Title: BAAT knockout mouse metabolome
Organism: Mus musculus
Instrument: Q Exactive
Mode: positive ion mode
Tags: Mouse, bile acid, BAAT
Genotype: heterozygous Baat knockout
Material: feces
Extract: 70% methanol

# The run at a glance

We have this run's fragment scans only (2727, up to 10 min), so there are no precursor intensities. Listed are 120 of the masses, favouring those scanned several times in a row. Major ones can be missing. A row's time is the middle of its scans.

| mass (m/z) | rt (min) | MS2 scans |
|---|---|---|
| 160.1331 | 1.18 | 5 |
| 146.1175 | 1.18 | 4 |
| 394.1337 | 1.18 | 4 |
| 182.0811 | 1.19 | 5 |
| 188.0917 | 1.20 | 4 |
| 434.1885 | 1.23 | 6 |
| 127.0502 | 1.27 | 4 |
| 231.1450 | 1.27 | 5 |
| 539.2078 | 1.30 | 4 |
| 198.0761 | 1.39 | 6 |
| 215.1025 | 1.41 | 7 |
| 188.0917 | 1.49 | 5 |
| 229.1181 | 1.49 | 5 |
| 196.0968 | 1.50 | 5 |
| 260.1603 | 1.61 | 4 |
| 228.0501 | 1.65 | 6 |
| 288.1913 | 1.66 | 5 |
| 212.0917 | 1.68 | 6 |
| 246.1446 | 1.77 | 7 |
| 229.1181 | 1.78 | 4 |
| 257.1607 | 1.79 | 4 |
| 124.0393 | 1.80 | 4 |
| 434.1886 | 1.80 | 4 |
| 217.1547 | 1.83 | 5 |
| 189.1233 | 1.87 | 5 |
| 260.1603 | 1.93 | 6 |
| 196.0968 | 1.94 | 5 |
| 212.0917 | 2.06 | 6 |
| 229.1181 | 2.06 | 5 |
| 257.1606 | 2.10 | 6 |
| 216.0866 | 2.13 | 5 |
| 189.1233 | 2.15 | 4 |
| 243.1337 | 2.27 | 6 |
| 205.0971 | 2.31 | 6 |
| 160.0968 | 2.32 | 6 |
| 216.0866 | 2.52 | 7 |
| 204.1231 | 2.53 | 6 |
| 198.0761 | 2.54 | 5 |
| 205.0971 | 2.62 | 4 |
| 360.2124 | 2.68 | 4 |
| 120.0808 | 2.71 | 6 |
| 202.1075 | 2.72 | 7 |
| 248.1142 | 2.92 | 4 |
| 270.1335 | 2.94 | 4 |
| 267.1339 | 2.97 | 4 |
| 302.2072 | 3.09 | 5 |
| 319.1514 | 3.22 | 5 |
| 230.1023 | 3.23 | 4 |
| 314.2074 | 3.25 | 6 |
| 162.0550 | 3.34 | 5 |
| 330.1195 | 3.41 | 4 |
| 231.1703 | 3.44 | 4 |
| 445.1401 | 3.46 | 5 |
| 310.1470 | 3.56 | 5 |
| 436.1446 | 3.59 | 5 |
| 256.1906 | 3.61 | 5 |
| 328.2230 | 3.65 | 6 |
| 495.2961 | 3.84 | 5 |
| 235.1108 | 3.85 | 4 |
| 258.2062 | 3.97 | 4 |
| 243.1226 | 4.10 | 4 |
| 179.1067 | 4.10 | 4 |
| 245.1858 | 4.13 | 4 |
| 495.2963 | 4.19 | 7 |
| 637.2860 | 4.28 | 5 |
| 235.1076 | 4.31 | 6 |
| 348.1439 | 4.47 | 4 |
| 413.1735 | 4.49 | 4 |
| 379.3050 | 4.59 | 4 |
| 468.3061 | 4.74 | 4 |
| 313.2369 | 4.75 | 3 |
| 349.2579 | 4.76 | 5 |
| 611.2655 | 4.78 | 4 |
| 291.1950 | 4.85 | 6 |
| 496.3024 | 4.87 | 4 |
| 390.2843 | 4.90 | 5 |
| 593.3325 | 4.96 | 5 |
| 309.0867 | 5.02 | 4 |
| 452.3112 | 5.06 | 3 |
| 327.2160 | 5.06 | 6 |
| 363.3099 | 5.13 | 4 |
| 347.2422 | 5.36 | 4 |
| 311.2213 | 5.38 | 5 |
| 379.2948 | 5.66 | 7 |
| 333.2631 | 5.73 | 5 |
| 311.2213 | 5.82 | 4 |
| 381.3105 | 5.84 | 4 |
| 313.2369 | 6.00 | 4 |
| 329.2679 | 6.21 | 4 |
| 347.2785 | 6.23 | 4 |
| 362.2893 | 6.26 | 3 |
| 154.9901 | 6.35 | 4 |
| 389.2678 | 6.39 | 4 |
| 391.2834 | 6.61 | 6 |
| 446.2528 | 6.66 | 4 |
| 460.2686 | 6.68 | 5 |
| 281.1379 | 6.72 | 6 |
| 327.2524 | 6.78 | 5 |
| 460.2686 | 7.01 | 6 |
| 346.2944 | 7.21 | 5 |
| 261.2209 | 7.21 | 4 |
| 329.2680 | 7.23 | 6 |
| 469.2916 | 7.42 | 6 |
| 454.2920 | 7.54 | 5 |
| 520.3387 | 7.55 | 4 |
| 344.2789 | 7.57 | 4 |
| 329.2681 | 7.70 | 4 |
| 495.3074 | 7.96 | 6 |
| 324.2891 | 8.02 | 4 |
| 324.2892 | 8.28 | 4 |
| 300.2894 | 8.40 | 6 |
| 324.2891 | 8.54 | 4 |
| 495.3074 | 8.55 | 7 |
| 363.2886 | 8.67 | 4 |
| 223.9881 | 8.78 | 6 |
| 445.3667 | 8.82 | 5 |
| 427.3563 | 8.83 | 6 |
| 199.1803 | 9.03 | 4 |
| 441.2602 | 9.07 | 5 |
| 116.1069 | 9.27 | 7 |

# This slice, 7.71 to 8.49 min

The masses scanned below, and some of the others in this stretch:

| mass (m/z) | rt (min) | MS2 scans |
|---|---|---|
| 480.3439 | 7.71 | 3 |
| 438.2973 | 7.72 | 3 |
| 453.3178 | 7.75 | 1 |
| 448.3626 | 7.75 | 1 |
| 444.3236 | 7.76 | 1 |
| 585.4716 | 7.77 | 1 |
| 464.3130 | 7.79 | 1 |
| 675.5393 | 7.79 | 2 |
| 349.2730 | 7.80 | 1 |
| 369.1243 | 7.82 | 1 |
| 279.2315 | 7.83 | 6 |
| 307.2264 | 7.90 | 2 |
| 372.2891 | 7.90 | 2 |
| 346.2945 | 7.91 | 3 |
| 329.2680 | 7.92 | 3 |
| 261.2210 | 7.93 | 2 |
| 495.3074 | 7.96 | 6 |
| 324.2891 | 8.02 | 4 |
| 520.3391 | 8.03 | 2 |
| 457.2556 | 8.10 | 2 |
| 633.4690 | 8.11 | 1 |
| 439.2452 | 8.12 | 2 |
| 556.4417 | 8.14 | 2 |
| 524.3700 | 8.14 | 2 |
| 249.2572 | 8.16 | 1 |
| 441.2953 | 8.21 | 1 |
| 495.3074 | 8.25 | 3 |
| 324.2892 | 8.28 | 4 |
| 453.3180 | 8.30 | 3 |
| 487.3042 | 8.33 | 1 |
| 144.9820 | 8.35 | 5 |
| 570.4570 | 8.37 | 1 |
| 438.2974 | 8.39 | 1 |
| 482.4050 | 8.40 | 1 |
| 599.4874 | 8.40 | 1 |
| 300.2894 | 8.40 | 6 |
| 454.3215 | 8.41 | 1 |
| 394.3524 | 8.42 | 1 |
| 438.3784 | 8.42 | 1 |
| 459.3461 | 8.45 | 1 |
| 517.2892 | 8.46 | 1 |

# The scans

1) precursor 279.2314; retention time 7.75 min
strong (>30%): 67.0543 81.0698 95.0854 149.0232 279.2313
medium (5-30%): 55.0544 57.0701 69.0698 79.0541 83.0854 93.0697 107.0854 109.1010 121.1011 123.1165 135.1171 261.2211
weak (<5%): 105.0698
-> Assigned product ions: 109.1010 C8H13+, 95.0854 C7H11+, 93.0697 C7H9+, 81.0698 C6H9+, 69.0698 C5H9+, 67.0543 C5H7+. The ion is C18H31O2+. Likely class: Fatty Acyls. May be an in-source fragment.

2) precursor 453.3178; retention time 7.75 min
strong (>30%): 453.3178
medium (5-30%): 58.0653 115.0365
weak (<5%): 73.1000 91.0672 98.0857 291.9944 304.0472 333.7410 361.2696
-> Ion formula probably C24H46NaO6+. A better scan would help confirm this.
Ranked candidates for C24H46O6 [M+Na]+:
- Sorbitan stearate, CCCCCCCCCCCCCCCCCC(=O)OCC(O)C1OCC(O)C1O, p=0.21
- none of these, p=0.79

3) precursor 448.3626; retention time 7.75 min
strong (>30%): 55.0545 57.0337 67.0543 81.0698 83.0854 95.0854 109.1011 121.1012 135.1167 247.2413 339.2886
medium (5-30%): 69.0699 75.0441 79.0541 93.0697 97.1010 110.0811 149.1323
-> [M+NH4]+ of C24H46O6; a weak lead is Diglyceryl monooleate, CCCCCCCCC=CCCCCCCCC(=O)OCC(O)COCC(O)CO or something close to it. Likely class: Glycerolipids.
Ranked candidates for C24H46O6 [M+NH4]+:
- Diglyceryl monooleate, CCCCCCCCC=CCCCCCCCC(=O)OCC(O)COCC(O)CO, p=0.28
- [2-(2,3-dihydroxypropoxy)-3-hydroxypropyl] octadec-9-enoate, CCCCCCCCC=CCCCCCCCC(=O)OCC(CO)OCC(O)CO, p=0.09
- CCCCCCCCC=CCCCCCCCC(=O)OC(CO)COCC(O)CO, p=0.06
- none of these, p=0.57

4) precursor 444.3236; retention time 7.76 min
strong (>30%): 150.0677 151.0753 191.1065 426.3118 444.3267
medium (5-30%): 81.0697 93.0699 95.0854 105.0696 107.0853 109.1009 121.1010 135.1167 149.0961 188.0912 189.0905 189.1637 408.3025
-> Formula candidates: C24H47NO4P+, score 0.46. Precursor loses 2 H2O to 408.3025. By mass alone: 135.1167 C10H15+, 107.0853 C8H11+, 105.0696 C8H9+, 93.0699 C7H9+, 81.0697 C6H9+.

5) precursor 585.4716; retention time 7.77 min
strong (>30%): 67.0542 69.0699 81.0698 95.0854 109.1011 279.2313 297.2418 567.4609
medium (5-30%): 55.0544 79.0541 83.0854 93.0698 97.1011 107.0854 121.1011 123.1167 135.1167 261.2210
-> Assigned product ions: 279.2313 C18H31O2+, 95.0854 C7H11+, 81.0698 C6H9+. Ion formula probably C34H65O7+.

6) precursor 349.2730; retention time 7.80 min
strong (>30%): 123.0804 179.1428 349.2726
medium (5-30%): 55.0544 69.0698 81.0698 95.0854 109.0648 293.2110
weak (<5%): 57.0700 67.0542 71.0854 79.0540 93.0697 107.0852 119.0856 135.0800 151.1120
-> [M+H]+ of C22H36O3; a weak lead is 12,15-Epoxy-13,14-dimethyleicosa-10,12,14-trienoic acid, CCCCCc1oc(C=CCCCCCCCCC(=O)O)c(C)c1C or something close to it. Likely class: Fatty Acyls.

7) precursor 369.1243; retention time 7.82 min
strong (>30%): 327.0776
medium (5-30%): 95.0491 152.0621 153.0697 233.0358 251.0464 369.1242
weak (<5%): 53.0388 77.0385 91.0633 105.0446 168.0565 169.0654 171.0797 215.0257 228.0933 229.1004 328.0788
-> Fragment formulas: 327.0776 C18H16O4P+, 233.0358 C12H10O3P+. [M+H]+ of C21H21O4P; a weak lead is diphenyl (4-propan-2-ylphenyl) phosphate, CC(C)c1ccc(OP(=O)(Oc2ccccc2)Oc2ccccc2)cc1 or something close to it. Likely class: Organic phosphoric acids and derivatives.

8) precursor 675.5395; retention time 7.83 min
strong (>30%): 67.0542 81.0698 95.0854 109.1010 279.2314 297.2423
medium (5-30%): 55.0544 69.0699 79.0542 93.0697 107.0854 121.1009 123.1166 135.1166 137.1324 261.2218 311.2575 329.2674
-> Ion formula probably C37H76N2O6P+. This ion alone may not settle the call.

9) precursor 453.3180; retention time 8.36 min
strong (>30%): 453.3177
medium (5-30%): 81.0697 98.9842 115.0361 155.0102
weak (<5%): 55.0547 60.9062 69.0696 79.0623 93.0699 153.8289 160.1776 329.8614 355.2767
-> [M+Na]+ of C24H46O6; a weak lead is Sorbitan stearate, CCCCCCCCCCCCCCCCCC(=O)OCC(O)C1OCC(O)C1O or something close to it. A better scan would help confirm this.

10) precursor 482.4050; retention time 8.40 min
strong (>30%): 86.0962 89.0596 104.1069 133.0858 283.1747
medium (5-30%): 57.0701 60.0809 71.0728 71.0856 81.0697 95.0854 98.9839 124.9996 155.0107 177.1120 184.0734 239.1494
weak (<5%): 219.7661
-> Ion formula probably C25H56NO7+.

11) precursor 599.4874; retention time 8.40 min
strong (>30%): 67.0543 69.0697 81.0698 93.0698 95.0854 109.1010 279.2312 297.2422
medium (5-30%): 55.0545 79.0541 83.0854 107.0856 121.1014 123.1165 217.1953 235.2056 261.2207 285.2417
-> Assigned product ions: 279.2312 C18H31O2+, 81.0698 C6H9+. Ion formula probably C35H67O7+.

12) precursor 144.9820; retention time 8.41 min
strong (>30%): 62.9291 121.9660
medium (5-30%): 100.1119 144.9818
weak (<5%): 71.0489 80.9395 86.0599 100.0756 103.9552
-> Likely inorganic or metal-containing ion.

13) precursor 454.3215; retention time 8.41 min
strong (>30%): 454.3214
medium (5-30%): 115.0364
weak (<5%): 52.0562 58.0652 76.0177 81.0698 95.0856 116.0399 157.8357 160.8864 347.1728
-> Ion formula probably C24H46NaO6+. What was isolated is the M+1 isotope of that ion.

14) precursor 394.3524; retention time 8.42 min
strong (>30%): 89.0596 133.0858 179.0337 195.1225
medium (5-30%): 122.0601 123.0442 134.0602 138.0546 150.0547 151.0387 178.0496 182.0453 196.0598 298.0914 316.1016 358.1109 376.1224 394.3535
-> Ion formula probably C21H48NO5+.

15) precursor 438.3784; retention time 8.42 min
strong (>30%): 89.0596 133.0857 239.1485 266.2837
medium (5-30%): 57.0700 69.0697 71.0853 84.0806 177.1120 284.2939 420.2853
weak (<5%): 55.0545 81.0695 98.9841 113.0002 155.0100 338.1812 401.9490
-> Ion C23H52NO6+, likely [M+NH4]+ of C23H48O6; structure open.
Ranked candidates for C23H48O6 [M+NH4]+:
- CCCCCCCCCCCC(C)OCCOCCOCCOCCOCCO (in silico), p=0.12
- 2-[2-[2-[2-(2-tridecoxyethoxy)ethoxy]ethoxy]ethoxy]ethanol, CCCCCCCCCCCCCOCCOCCOCCOCCOCCO, p=0.11
- none of these, p=0.77

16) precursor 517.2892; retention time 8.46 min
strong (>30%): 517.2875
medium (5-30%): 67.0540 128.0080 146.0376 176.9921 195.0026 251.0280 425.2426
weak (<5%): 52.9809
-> A weak lead: LPG O-18:2, C24H47O8P, [M+Na]+.

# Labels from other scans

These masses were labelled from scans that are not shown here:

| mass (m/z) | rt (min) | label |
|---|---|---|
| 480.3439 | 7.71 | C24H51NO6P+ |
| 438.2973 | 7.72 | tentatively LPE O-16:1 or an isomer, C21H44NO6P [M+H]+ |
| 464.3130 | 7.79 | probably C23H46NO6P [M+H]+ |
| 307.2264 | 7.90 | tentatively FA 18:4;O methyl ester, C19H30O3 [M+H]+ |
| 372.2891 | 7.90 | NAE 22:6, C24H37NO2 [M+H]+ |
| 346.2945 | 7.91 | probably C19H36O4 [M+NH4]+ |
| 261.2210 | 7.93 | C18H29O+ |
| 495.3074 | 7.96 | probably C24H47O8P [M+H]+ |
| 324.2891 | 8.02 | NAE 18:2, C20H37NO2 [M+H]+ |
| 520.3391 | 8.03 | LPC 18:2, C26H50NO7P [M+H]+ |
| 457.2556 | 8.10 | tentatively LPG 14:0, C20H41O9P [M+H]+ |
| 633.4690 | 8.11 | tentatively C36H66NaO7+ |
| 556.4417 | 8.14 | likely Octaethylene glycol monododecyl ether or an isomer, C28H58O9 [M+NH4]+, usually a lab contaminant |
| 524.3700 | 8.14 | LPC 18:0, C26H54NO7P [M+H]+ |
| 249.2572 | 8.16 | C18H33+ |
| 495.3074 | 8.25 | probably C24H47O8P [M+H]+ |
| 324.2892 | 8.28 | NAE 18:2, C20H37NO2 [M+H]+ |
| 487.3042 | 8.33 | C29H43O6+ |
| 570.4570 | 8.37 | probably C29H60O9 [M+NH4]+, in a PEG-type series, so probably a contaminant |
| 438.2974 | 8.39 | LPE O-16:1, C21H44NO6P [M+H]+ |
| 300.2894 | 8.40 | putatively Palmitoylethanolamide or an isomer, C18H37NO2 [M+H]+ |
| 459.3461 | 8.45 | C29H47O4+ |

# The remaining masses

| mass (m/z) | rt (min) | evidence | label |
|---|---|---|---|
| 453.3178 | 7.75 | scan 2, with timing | probably [M+Na]+ of the molecule that gives 448.3626 (tentatively Diglyceryl monooleate or an isomer) |
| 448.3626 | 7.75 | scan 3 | tentatively Diglyceryl monooleate or an isomer, C24H46O6 [M+NH4]+ |
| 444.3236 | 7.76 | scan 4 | not assigned |
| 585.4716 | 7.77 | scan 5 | tentatively C34H65O7+ |
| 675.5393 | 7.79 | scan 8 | tentatively C37H76N2O6P+ |
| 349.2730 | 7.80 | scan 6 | tentatively 12,15-Epoxy-13,14-dimethyleicosa-10,12,14-trienoic acid or an isomer, C22H36O3 [M+H]+ |
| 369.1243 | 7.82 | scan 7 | tentatively diphenyl (4-propan-2-ylphenyl) phosphate or an isomer, C21H21O4P [M+H]+, usually a lab contaminant |
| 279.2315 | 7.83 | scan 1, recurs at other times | C18H31O2+ (perhaps background, or a peak's tail) |
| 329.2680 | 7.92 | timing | probably [M+H]+ of the molecule that gives 346.2945 (C19H36O4) |
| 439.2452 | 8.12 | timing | probably [M+H-H2O]+ of the molecule that gives 457.2556 (tentatively LPG 14:0) |
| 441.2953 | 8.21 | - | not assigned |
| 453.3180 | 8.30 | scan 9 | tentatively Sorbitan stearate or an isomer, C24H46O6 [M+Na]+, usually a lab contaminant |
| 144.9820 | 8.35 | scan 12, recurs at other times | probably an inorganic or metal-containing ion (perhaps background, or a peak's tail) |
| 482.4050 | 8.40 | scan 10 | tentatively C25H56NO7+, in a PEG-type series, so probably a contaminant |
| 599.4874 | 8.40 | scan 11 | tentatively C35H67O7+ |
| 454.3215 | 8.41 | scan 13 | perhaps an isotope peak of C24H46NaO6+ |
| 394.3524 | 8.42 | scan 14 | tentatively C21H48NO5+, in a PEG-type series, so probably a contaminant |
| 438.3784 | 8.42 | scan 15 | probably C23H48O6 [M+NH4]+, in a PEG-type series, so probably a contaminant |
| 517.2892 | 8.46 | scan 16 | tentatively LPG O-18:2, C24H47O8P [M+Na]+ |

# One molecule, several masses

- At 7.75 min, 2 masses probably come from one molecule, tentatively Diglyceryl monooleate or an isomer (C24H46O6): 448.3626 [M+NH4]+ and 453.3178 [M+Na]+.
- At 7.91 min, 2 masses probably come from one molecule, C19H36O4: 346.2945 [M+NH4]+ and 329.2680 [M+H]+.
- At 8.10 min, 2 masses probably come from one molecule, tentatively LPG 14:0 (C20H41O9P): 457.2556 [M+H]+ and 439.2452 [M+H-H2O]+.